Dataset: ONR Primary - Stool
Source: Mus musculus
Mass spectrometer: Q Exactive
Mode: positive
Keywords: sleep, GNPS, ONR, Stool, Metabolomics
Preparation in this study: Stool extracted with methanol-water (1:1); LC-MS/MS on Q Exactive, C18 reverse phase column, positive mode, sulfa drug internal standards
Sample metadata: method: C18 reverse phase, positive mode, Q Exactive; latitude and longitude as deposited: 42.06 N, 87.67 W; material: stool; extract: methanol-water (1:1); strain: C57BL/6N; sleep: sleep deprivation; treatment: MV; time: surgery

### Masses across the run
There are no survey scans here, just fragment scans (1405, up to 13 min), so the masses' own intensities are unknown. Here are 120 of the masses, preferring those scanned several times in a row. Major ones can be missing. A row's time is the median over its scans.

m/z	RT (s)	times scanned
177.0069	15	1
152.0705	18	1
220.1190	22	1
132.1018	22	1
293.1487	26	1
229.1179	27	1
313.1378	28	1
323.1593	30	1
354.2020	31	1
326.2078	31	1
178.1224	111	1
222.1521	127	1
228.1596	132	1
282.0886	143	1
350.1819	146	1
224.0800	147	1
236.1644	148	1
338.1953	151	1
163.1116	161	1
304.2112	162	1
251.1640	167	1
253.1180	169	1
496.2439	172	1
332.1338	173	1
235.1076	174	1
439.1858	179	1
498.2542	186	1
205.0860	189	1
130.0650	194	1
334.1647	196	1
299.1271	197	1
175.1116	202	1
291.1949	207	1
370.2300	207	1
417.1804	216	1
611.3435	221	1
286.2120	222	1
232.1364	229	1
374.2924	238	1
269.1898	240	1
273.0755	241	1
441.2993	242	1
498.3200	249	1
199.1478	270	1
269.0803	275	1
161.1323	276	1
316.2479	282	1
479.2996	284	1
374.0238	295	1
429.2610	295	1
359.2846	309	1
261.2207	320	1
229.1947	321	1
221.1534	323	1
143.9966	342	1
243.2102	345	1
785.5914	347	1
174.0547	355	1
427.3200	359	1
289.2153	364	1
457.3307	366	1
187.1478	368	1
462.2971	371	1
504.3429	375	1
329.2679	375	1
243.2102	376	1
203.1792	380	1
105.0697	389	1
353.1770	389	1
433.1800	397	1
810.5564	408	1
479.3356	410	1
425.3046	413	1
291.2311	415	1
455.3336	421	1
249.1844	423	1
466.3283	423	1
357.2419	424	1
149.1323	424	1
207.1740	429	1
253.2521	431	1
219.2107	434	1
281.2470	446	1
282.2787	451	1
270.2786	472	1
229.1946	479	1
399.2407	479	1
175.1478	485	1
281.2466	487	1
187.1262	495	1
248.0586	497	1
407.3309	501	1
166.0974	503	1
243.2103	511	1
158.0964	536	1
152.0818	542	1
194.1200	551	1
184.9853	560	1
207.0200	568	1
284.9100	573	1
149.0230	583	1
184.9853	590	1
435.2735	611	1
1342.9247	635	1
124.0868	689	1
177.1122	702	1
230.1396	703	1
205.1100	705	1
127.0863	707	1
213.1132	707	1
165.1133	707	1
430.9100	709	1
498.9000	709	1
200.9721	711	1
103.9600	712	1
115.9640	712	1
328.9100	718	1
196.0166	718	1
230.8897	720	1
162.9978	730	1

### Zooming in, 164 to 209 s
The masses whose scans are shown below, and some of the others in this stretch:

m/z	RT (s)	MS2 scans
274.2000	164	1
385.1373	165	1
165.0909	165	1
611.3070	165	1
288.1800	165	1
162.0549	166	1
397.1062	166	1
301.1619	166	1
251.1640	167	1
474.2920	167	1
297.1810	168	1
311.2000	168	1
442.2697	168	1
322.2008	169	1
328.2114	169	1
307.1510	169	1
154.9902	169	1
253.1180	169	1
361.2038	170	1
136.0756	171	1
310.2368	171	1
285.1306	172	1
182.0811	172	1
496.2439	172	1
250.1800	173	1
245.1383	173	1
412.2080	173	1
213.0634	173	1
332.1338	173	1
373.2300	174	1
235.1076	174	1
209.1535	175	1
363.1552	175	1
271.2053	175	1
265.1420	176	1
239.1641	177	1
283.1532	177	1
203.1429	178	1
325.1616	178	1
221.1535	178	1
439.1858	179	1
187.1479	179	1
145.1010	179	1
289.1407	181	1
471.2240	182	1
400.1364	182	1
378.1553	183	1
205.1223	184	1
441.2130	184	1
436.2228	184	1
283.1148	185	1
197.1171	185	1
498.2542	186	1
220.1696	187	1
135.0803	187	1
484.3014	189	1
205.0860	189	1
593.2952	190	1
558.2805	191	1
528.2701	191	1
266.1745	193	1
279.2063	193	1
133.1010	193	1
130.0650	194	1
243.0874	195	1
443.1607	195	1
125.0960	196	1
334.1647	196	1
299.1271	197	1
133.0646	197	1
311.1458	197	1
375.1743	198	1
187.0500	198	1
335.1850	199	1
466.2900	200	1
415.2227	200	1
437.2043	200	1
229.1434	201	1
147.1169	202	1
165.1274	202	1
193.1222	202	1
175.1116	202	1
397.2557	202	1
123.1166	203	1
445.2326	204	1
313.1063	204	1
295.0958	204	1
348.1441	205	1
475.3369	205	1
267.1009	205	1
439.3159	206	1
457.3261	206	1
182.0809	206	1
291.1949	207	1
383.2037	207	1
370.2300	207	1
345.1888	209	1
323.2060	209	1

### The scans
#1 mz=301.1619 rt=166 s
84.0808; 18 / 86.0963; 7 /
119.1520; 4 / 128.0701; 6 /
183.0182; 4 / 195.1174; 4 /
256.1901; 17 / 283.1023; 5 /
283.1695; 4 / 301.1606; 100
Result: Small ions: 86.0963 C5H12N+, 84.0808 C5H10N+. Possible markers: 86.0963 (leucine or isoleucine immonium), 84.0808 (lysine or pipecolate immonium).

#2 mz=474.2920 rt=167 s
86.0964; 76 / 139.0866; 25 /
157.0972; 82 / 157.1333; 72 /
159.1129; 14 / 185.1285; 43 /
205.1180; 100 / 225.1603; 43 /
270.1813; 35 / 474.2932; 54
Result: C21H40N5O7+; most likely C21H39N5O7 as [M+H]+. No structure assigned.
Fragment ions: m/z 474.2932 precursor | m/z 270.1813 C13H24N3O3+ | m/z 225.1603 C12H21N2O2+ | m/z 205.1180 C8H17N2O4+ | m/z 185.1285 C9H17N2O2+ | m/z 159.1129 C7H15N2O2+ | m/z 157.1333 C8H17N2O+ | m/z 157.0972 C7H13N2O2+ | m/z 139.0866 C7H11N2O+ | m/z 86.0964 C5H12N+

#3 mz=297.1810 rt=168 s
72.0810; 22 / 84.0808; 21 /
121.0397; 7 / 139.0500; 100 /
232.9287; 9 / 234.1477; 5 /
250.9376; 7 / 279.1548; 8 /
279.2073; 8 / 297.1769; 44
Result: Tentative composition C15H25N2O4+. This ion alone may not settle the call.
Fragment ions: m/z 234.1477 C14H20NO2+ (CH5NO2 lost) | m/z 139.0500 C6H7N2O2+ | m/z 121.0397 C6H5N2O+ | m/z 84.0808 C5H10N+ | m/z 72.0810 C4H10N+

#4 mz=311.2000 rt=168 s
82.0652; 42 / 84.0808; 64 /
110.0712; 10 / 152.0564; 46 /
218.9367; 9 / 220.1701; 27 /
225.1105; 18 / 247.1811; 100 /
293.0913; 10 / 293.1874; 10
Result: Small ions: 110.0712 C5H8N3+, 84.0808 C5H10N+, 82.0652 C5H8N+. Possible markers: 84.0808 (lysine or pipecolate immonium).

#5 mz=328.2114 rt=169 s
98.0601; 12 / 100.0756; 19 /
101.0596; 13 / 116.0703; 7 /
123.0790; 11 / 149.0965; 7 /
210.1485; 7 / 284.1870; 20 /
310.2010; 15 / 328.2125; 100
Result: Ion formula C17H30NO5+; adduct and structure open.
Fragment ions: m/z 328.2125 precursor | m/z 310.2010 C17H28NO4+ (H2O lost) | m/z 210.1485 C12H20NO2+ | m/z 149.0965 C10H13O+ | m/z 116.0703 C5H10NO2+ | m/z 101.0596 C5H9O2+ | m/z 100.0756 C5H10NO+ | m/z 98.0601 C5H8NO+

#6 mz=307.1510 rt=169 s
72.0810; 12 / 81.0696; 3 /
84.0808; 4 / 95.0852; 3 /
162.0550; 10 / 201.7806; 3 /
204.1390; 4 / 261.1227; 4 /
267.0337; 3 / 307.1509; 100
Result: Small ions: 95.0852 C7H11+, 84.0808 C5H10N+, 81.0696 C6H9+, 72.0810 C4H10N+. Possible markers: 84.0808 (lysine or pipecolate immonium).

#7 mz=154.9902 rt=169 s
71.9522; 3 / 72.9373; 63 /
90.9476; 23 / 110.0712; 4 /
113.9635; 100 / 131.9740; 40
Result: Likely inorganic or metal-containing ion.

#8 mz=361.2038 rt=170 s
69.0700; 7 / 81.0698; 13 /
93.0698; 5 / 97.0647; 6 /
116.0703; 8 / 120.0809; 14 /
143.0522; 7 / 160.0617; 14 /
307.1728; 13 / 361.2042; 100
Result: Precursor loses 3 H2O to 307.1728. Small ions: 160.0617 C7H6N5+, 120.0809 C8H10N+, 116.0703 C5H10NO2+, 97.0647 C6H9O+, 93.0698 C7H9+, 81.0698 C6H9+, 69.0700 C5H9+. Possible markers: 120.0809 (phenylalanine immonium).

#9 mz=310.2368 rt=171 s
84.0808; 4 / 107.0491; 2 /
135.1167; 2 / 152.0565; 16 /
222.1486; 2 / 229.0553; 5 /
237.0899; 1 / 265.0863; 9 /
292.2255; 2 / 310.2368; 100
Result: Ion formula C18H32NO3+; adduct and structure open. A better scan would help confirm this.

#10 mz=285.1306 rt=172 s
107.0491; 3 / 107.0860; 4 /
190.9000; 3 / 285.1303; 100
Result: Tentative composition C12H22NaO6+. This ion alone may not settle the call.
Fragment ions: m/z 285.1303 precursor | m/z 107.0860 C8H11+ | m/z 107.0491 C7H7O+

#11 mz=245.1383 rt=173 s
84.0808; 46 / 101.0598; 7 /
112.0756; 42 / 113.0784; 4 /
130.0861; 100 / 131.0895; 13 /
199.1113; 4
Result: Small ions: 112.0756 C6H10NO+, 101.0598 C5H9O2+, 84.0808 C5H10N+. Possible markers: 84.0808 (lysine or pipecolate immonium).

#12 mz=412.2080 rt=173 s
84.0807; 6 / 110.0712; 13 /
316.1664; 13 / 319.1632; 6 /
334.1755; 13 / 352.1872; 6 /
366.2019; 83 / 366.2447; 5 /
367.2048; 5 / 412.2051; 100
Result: Precursor loses CH2O2 to 366.2019. Small ions: 110.0712 C5H8N3+, 84.0807 C5H10N+. Possible markers: 110.0712 (histidine immonium). Candidate ion formulas, none certain: C19H30N3O7+, score 0.47.

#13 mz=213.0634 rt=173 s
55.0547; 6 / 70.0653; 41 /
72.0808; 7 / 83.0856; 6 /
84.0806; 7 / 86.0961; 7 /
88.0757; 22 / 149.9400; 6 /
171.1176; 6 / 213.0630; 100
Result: Tentative composition C10H10N2NaO2+. This ion alone may not settle the call.

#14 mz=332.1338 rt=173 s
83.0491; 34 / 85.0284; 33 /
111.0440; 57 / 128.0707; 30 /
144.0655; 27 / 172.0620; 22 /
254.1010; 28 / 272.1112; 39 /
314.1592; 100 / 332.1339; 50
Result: Ion formula C14H22NO8+; adduct and structure open.
Fragment ions: m/z 332.1339 precursor | m/z 144.0655 C6H10NO3+ | m/z 128.0707 C6H10NO2+ | m/z 111.0440 C6H7O2+ | m/z 85.0284 C4H5O2+ | m/z 83.0491 C5H7O+

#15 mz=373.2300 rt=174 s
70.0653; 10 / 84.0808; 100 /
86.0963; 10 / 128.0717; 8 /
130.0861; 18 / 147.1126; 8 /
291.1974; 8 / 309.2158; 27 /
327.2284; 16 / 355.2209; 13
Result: Small ions: 147.1126 C6H15N2O2+, 130.0861 C6H12NO2+, 86.0963 C5H12N+, 84.0808 C5H10N+, 70.0653 C4H8N+. Possible markers: 84.0808 (lysine or pipecolate immonium). Candidate ion formulas, none certain: C22H33N2OS+, score 0.41; C14H29N8O4+, score 0.08.

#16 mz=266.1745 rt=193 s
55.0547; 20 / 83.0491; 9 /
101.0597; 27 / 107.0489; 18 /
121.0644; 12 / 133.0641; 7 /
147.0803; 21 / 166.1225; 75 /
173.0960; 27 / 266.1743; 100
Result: Ion formula C15H24NO3+; adduct and structure open.
Fragment ions: m/z 266.1743 precursor | m/z 173.0960 C12H13O+ | m/z 166.1225 C10H16NO+ | m/z 147.0803 C10H11O+ | m/z 133.0641 C9H9O+ | m/z 121.0644 C8H9O+ | m/z 107.0489 C7H7O+ | m/z 101.0597 C5H9O2+ | m/z 83.0491 C5H7O+ | m/z 55.0547 C4H7+

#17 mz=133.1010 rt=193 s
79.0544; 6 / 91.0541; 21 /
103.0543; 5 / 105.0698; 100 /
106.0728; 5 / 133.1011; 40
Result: Ion formula C10H13+; adduct and structure open.
Fragment ions: m/z 133.1011 precursor | m/z 105.0698 C8H9+ (C2H4 lost) | m/z 103.0543 C8H7+ (C2H6 lost) | m/z 91.0541 C7H7+ (C3H6 lost) | m/z 79.0544 C6H7+ (C4H6 lost)

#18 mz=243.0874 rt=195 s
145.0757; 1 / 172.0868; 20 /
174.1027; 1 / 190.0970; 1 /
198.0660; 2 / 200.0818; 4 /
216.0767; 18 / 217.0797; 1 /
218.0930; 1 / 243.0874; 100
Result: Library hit: lumichrome; C12H10N4O2; [M+H]+; Cc1cc2nc3[nH]c(=O)[nH]c(=O)c3nc2cc1C. (Pteridines and derivatives).
Fragment ions: m/z 243.0874 precursor | m/z 216.0767 C11H10N3O2+ (HCN lost) | m/z 200.0818 C11H10N3O+ (HNCO lost) | m/z 198.0660 C11H8N3O+ (CH3NO lost) | m/z 172.0868 C10H10N3+ (C2HNO2 lost) | m/z 145.0757 C9H9N2+ (C3H2N2O2 lost)

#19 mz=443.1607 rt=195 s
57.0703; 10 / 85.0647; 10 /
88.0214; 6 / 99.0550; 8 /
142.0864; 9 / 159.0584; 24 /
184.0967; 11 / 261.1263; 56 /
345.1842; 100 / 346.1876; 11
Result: C16H32N2O8PS+; most likely C16H31N2O8PS as [M+H]+. No structure assigned. Likely class: Carboxylic acids and derivatives.
Fragment ions: m/z 345.1842 C16H29N2O4S+ (H3PO4 lost) | m/z 261.1263 C11H21N2O3S+ | m/z 184.0967 C9H14NO3+ | m/z 159.0584 C6H11N2OS+ | m/z 142.0864 C7H12NO2+ | m/z 99.0550 C4H7N2O+ | m/z 88.0214 C3H6NS+ | m/z 85.0647 C5H9O+ | m/z 57.0703 C4H9+

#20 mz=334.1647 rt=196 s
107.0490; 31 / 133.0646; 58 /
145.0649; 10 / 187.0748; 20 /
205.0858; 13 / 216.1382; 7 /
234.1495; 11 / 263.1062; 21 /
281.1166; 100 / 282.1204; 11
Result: C18H24NO5+; most likely C18H20O5 as [M+NH4]+. No structure assigned.
Fragment ions: m/z 281.1166 C18H17O3+ (2 H2O + NH3 lost) | m/z 263.1062 C18H15O2+ | m/z 234.1495 C14H20NO2+ | m/z 216.1382 C14H18NO+ | m/z 205.0858 C12H13O3+ | m/z 187.0748 C12H11O2+ | m/z 145.0649 C10H9O+ | m/z 133.0646 C9H9O+ | m/z 107.0490 C7H7O+

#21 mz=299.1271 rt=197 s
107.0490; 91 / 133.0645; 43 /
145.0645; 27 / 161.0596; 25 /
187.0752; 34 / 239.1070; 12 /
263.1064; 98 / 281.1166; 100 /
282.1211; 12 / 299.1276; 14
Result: Appears at about the same time as scan 20, and together they fit one molecule, C18H20O5, as [M+NH4]+ there and [M+H-H2O]+ here. Going by this scan only: Putatively Enterolactone (C18H18O4, [M+H]+): O=C1OCC(Cc2cccc(O)c2)C1Cc1cccc(O)c1.
Fragment ions: m/z 299.1276 precursor | m/z 281.1166 C18H17O3+ (H2O lost) | m/z 263.1064 C18H15O2+ (2 H2O lost) | m/z 239.1070 C16H15O2+ (C2H4O2 lost) | m/z 187.0752 C12H11O2+ | m/z 161.0596 C10H9O2+ | m/z 145.0645 C10H9O+ | m/z 133.0645 C9H9O+ | m/z 107.0490 C7H7O+ from *Cc1cccc(O)c1

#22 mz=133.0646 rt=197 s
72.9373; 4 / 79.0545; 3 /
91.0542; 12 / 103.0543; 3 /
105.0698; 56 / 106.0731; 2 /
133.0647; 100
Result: Ion formula C9H9O+; adduct and structure open.
Fragment ions: m/z 133.0647 precursor | m/z 105.0698 C8H9+ (CO lost) | m/z 103.0543 C8H7+ (CH2O lost) | m/z 91.0542 C7H7+ (C2H2O lost) | m/z 79.0545 C6H7+ (C3H2O lost)

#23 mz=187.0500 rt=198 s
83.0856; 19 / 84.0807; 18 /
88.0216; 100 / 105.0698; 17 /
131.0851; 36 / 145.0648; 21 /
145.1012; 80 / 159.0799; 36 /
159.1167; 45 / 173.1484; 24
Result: Small ions: 105.0698 C8H9+, 83.0856 C6H11+.

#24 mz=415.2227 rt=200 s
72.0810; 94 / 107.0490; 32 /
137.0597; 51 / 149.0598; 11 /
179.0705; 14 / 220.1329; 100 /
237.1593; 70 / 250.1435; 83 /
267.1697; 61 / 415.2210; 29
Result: C23H31N2O5+; most likely C23H30N2O5 as [M+H]+. No structure assigned. Likely class: Phenols.
Chance of each structure for C23H30N2O5 [M+H]+: COc1cc(CCC(=O)NCCCCNC(=O)CCc2ccc(O)cc2)ccc1O (in silico) 20% | not listed 80%
Fragment ions: m/z 415.2210 precursor | m/z 267.1697 C14H23N2O3+ | m/z 250.1435 C14H20NO3+ | m/z 237.1593 C13H21N2O2+ | m/z 220.1329 C13H18NO2+ | m/z 179.0705 C10H11O3+ | m/z 149.0598 C9H9O2+ | m/z 137.0597 C8H9O2+ | m/z 107.0490 C7H7O+ | m/z 72.0810 C4H10N+

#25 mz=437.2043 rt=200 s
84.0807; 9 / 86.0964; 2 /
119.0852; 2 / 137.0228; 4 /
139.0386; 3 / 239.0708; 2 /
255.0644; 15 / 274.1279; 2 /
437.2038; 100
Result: Comes out with scan 24, and the two masses fit one molecule, C23H30N2O5, as [M+H]+ there and [M+Na]+ here. So this ion is probably C23H30N2NaO5+.
Fragment ions: m/z 437.2038 precursor | m/z 274.1279 C13H19N2NaO3+• | m/z 255.0644 C15H11O4+ | m/z 239.0708 C15H11O3+ | m/z 139.0386 C7H7O3+ | m/z 137.0228 C7H5O3+ | m/z 119.0852 C9H11+ | m/z 86.0964 C5H12N+ | m/z 84.0807 C5H10N+

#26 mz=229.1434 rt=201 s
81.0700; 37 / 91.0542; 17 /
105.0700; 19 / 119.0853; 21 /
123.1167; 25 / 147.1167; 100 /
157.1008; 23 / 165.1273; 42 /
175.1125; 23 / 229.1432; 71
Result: C12H20O4, [M+H]+: FA 12:2;O2 or an isomer (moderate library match). Class: fatty acid.
Fragment ions: m/z 229.1432 precursor | m/z 175.1125 C12H15O+ (3 H2O lost) | m/z 165.1273 C11H17O+ (CH2O2 + H2O lost) | m/z 157.1008 C12H13+ | m/z 147.1167 C11H15+ | m/z 123.1167 C9H15+ | m/z 119.0853 C9H11+ | m/z 105.0700 C8H9+ | m/z 91.0542 C7H7+ | m/z 81.0700 C6H9+

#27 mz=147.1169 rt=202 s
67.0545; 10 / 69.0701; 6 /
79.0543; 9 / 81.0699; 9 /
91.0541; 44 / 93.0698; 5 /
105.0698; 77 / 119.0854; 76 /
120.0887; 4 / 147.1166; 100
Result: Ion formula C11H15+; adduct and structure open.
Fragment ions: m/z 147.1166 precursor | m/z 119.0854 C9H11+ (C2H4 lost) | m/z 105.0698 C8H9+ (C3H6 lost) | m/z 93.0698 C7H9+ (C4H6 lost) | m/z 91.0541 C7H7+ (C4H8 lost) | m/z 81.0699 C6H9+ (C5H6 lost) | m/z 79.0543 C6H7+ (C5H8 lost) | m/z 69.0701 C5H9+ (C6H6 lost) | m/z 67.0545 C5H7+ (C6H8 lost)

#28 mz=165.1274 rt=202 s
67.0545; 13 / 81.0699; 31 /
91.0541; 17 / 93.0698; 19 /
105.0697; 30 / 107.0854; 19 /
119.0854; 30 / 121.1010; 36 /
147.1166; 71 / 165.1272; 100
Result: Ion formula C11H17O+; adduct and structure open. Likely class: Organooxygen compounds. May be an in-source fragment.
Fragment ions: m/z 165.1272 precursor | m/z 147.1166 C11H15+ (H2O lost) | m/z 121.1010 C9H13+ (C2H4O lost) | m/z 119.0854 C9H11+ (C2H6O lost) | m/z 107.0854 C8H11+ (C3H6O lost) | m/z 105.0697 C8H9+ (C3H8O lost) | m/z 93.0698 C7H9+ (C4H8O lost) | m/z 91.0541 C7H7+ (C4H10O lost) | m/z 81.0699 C6H9+ (C5H8O lost) | m/z 67.0545 C5H7+ (C6H10O lost)

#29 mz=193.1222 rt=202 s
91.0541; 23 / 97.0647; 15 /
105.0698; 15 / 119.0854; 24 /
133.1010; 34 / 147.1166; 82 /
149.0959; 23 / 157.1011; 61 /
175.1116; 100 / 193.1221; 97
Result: Appears at about the same time as scan 26, and the two masses fit one molecule, C12H20O4, as [M+H]+ there and [M+H-2H2O]+ here. So this ion is probably C12H17O2+.
Fragment ions: m/z 193.1221 precursor | m/z 175.1116 C12H15O+ (H2O lost) | m/z 157.1011 C12H13+ (2 H2O lost) | m/z 149.0959 C10H13O+ (C2H4O lost) | m/z 147.1166 C11H15+ (CH2O2 lost) | m/z 133.1010 C10H13+ (C2H4O2 lost) | m/z 119.0854 C9H11+ (C3H6O2 lost) | m/z 105.0698 C8H9+ (C4H8O2 lost) | m/z 97.0647 C6H9O+ (C6H8O lost) | m/z 91.0541 C7H7+

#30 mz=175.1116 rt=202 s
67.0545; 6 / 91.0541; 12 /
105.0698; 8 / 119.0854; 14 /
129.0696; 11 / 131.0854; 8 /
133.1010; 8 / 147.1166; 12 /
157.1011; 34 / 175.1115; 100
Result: Ion formula C12H15O+; adduct and structure open. May be an in-source fragment.
Fragment ions: m/z 175.1115 precursor | m/z 157.1011 C12H13+ (H2O lost) | m/z 147.1166 C11H15+ (CO lost) | m/z 133.1010 C10H13+ (C2H2O lost) | m/z 131.0854 C10H11+ (C2H4O lost) | m/z 129.0696 C10H9+ (C2H6O lost) | m/z 119.0854 C9H11+ (C3H4O lost) | m/z 105.0698 C8H9+ (C4H6O lost) | m/z 91.0541 C7H7+ (C5H8O lost) | m/z 67.0545 C5H7+

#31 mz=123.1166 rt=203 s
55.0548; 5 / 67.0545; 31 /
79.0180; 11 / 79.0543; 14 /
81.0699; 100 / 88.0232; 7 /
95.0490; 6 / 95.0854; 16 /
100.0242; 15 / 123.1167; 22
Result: Ion formula C9H15+; adduct and structure open. May be an in-source fragment.
Fragment ions: m/z 123.1167 precursor | m/z 95.0854 C7H11+ (C2H4 lost) | m/z 81.0699 C6H9+ (C3H6 lost) | m/z 79.0543 C6H7+ (C3H8 lost) | m/z 67.0545 C5H7+ (C4H8 lost) | m/z 55.0548 C4H7+ (C5H8 lost)

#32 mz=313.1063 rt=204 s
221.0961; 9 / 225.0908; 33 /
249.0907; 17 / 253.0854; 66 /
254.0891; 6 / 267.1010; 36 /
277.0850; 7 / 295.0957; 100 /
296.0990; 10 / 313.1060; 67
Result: C18H17O5+; most likely C18H16O5 as [M+H]+. No structure assigned.
Fragment ions: m/z 313.1060 precursor | m/z 295.0957 C18H15O4+ (H2O lost) | m/z 277.0850 C18H13O3+ (2 H2O lost) | m/z 267.1010 C17H15O3+ (CH2O2 lost) | m/z 253.0854 C16H13O3+ (C2H4O2 lost) | m/z 249.0907 C17H13O2+ (CH2O2 + H2O lost) | m/z 225.0908 C15H13O2+ (C3H4O3 lost) | m/z 221.0961 C16H13O+ (C2H4O4 lost)

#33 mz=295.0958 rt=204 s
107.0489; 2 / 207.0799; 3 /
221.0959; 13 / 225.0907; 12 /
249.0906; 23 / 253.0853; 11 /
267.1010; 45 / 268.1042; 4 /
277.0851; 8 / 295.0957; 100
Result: Appears at about the same time as scan 32, and together they fit one molecule, C18H16O5, as [M+H]+ there and [M+H-H2O]+ here. The ion is then C18H15O4+.
Fragment ions: m/z 295.0957 precursor | m/z 277.0851 C18H13O3+ (H2O lost) | m/z 267.1010 C17H15O3+ (CO lost) | m/z 253.0853 C16H13O3+ (C2H2O lost) | m/z 249.0906 C17H13O2+ (CH2O2 lost) | m/z 225.0907 C15H13O2+ (C3H2O2 lost) | m/z 221.0959 C16H13O+ (C2H2O3 lost) | m/z 207.0799 C15H11O+ (C3H4O3 lost) | m/z 107.0489 C7H7O+

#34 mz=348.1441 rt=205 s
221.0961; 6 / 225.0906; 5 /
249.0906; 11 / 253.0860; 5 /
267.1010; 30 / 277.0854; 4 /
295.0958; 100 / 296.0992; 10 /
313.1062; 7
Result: Ion formula C18H22NO6+; adduct and structure open.
Fragment ions: m/z 313.1062 C18H17O5+ (H2O + NH3 lost) | m/z 295.0958 C18H15O4+ (2 H2O + NH3 lost) | m/z 277.0854 C18H13O3+ | m/z 267.1010 C17H15O3+ | m/z 253.0860 C16H13O3+ | m/z 249.0906 C17H13O2+ | m/z 225.0906 C15H13O2+ | m/z 221.0961 C16H13O+

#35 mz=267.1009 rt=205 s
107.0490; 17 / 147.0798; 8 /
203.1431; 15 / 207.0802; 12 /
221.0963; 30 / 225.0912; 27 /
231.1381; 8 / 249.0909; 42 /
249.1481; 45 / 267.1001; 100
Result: Ion formula C17H15O3+; adduct and structure open.
Fragment ions: m/z 267.1001 precursor | m/z 249.0909 C17H13O2+ (H2O lost) | m/z 225.0912 C15H13O2+ (C2H2O lost) | m/z 221.0963 C16H13O+ (CH2O2 lost) | m/z 207.0802 C15H11O+ (C2H4O2 lost) | m/z 147.0798 C10H11O+ | m/z 107.0490 C7H7O+

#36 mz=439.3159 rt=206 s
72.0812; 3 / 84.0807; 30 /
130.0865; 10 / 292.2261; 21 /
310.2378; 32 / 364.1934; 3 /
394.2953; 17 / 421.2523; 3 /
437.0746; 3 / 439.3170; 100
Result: Tentative composition C24H43N2O5+. A better scan would help confirm this.
Fragment ions: m/z 439.3170 precursor | m/z 394.2953 C23H40NO4+ (CH3NO lost) | m/z 310.2378 C18H32NO3+ | m/z 292.2261 C18H30NO2+ | m/z 130.0865 C6H12NO2+ | m/z 84.0807 C5H10N+ | m/z 72.0812 C4H10N+

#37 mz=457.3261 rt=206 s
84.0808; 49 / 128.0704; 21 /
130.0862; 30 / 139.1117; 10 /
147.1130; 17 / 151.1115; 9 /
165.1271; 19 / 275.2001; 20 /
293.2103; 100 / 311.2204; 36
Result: Tentative composition C24H45N2O6+. A better scan would help confirm this.
Fragment ions: m/z 311.2204 C18H31O4+ | m/z 293.2103 C18H29O3+ | m/z 165.1271 C11H17O+ | m/z 151.1115 C10H15O+ | m/z 147.1130 C6H15N2O2+ | m/z 139.1117 C9H15O+ | m/z 130.0862 C6H12NO2+ | m/z 128.0704 C6H10NO2+ | m/z 84.0808 C5H10N+

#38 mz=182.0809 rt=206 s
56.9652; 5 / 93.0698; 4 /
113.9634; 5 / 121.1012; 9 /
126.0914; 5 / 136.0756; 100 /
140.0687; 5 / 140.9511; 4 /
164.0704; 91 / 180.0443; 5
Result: C9H12NO3+; most likely C9H11NO3 as [M+H]+. No structure assigned.
Chance of each structure for C9H11NO3 [M+H]+: Tyrosine, NC(Cc1ccc(O)cc1)C(=O)O 13% | not listed 87%
Fragment ions: m/z 164.0704 C9H10NO2+ (H2O lost) | m/z 136.0756 C8H10NO+ (CH2O2 lost) | m/z 126.0914 C7H12NO+ (C2O2 lost) | m/z 93.0698 C7H9+ (C2H3NO3 lost)

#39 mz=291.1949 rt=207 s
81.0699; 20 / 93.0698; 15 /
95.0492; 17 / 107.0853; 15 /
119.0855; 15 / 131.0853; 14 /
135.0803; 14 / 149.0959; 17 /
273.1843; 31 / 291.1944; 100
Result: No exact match. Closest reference: FA 18:2;O3 ([M+H-2H2O]+ 293.2111), shifted by -2.0157 (-H2). 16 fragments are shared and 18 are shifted. Ion formula C18H27O3+. The scaffold is a hypothesis.
Fragment ions: m/z 291.1944 precursor | m/z 273.1843 C18H25O2+ (H2O lost) | m/z 149.0959 C10H13O+ | m/z 135.0803 C9H11O+ | m/z 131.0853 C10H11+ | m/z 119.0855 C9H11+ | m/z 107.0853 C8H11+ | m/z 95.0492 C6H7O+ | m/z 93.0698 C7H9+ | m/z 81.0699 C6H9+

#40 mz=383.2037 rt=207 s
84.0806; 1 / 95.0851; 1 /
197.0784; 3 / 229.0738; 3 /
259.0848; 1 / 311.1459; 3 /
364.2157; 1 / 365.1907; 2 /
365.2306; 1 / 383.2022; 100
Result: Small ions: 95.0851 C7H11+, 84.0806 C5H10N+. Possible markers: 84.0806 (lysine or pipecolate immonium).

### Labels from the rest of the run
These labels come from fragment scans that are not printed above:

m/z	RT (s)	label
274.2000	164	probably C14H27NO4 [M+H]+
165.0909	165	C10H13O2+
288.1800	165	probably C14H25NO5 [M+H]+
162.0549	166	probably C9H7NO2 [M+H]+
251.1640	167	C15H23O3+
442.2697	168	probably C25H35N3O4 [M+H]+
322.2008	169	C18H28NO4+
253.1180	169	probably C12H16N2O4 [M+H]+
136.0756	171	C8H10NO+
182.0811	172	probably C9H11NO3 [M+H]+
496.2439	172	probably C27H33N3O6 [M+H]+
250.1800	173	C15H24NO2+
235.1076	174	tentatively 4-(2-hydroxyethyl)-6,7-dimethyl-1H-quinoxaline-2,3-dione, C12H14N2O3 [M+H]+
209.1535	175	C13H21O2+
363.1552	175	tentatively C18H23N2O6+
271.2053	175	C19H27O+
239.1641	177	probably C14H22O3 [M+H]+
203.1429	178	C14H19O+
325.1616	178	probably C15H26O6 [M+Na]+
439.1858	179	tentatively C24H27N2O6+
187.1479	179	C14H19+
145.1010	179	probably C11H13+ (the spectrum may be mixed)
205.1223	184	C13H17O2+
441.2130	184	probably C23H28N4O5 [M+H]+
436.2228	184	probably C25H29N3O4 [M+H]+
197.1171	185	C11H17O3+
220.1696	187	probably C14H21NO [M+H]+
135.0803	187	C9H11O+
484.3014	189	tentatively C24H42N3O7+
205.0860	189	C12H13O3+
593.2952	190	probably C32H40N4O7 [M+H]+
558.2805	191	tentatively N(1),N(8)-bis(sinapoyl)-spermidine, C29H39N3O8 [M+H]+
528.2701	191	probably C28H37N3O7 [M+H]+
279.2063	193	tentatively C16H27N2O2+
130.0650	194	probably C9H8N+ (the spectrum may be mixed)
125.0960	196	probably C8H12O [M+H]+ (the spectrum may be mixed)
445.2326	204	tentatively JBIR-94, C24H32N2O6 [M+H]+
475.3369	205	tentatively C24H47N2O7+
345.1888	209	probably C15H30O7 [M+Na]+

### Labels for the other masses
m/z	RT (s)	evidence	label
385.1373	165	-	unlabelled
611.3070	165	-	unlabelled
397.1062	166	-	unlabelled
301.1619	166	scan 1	unlabelled
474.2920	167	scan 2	probably C21H39N5O7 [M+H]+
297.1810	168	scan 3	tentatively C15H25N2O4+
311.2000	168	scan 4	unlabelled
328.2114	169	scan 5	C17H30NO5+
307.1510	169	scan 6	unlabelled
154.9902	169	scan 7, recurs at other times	probably an inorganic or metal-containing ion (perhaps background, or a peak's tail)
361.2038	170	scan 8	unlabelled
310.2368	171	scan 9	probably C18H32NO3+
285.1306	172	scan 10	tentatively C12H22NaO6+
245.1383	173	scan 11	unlabelled
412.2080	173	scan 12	unlabelled
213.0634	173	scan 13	tentatively C10H10N2NaO2+
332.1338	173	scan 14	C14H22NO8+
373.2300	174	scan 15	unlabelled
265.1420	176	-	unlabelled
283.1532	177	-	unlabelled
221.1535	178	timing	probably [M+H-H2O]+ of the molecule that gives 239.1641 (C14H22O3)
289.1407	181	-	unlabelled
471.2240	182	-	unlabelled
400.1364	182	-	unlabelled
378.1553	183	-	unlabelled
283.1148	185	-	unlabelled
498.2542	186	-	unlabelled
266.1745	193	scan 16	C15H24NO3+
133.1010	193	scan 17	C10H13+
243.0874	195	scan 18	putatively lumichrome, C12H10N4O2 [M+H]+
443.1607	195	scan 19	probably C16H31N2O8PS [M+H]+
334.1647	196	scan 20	probably C18H20O5 [M+NH4]+
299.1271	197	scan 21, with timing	putatively Enterolactone, C18H18O4 [M+H]+, though it may just be [M+H-H2O]+ of the molecule that gives 334.1647 (C18H20O5)
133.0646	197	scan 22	C9H9O+
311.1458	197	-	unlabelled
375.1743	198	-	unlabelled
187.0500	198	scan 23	unlabelled
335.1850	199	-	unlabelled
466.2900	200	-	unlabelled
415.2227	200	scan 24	probably C23H30N2O5 [M+H]+
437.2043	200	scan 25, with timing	probably [M+Na]+ of the molecule that gives 415.2227 (C23H30N2O5)
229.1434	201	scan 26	tentatively FA 12:2;O2 or an isomer, C12H20O4 [M+H]+
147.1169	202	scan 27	C11H15+
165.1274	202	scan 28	C11H17O+
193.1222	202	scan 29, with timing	probably [M+H-2H2O]+ of the molecule that gives 229.1434 (tentatively FA 12:2;O2 or an isomer)
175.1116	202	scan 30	C12H15O+
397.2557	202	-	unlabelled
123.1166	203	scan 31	C9H15+
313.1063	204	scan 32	probably C18H16O5 [M+H]+
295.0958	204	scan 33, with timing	probably [M+H-H2O]+ of the molecule that gives 313.1063 (C18H16O5)
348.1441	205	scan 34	C18H22NO6+
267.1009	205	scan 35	C17H15O3+
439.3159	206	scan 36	tentatively C24H43N2O5+
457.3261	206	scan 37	tentatively C24H45N2O6+
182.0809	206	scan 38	probably C9H11NO3 [M+H]+
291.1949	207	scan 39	C18H27O3+
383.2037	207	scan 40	unlabelled
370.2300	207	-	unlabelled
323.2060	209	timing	probably [M+H]+ of the molecule that gives 345.1888 (C15H30O7)

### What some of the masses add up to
- At 177 s, 2 masses probably come from one molecule, C14H22O3: 239.1641 [M+H]+ and 221.1535 [M+H-H2O]+.
- At 200 s, 2 masses probably come from one molecule, C23H30N2O5: 415.2227 [M+H]+ and 437.2043 [M+Na]+.
- At 201 s, 2 masses probably come from one molecule, tentatively FA 12:2;O2 or an isomer (C12H20O4): 229.1434 [M+H]+ and 193.1222 [M+H-2H2O]+.
- At 204 s, 2 masses probably come from one molecule, C18H16O5: 313.1063 [M+H]+ and 295.0958 [M+H-H2O]+.
- At 209 s, 2 masses probably come from one molecule, C15H30O7: 345.1888 [M+Na]+ and 323.2060 [M+H]+.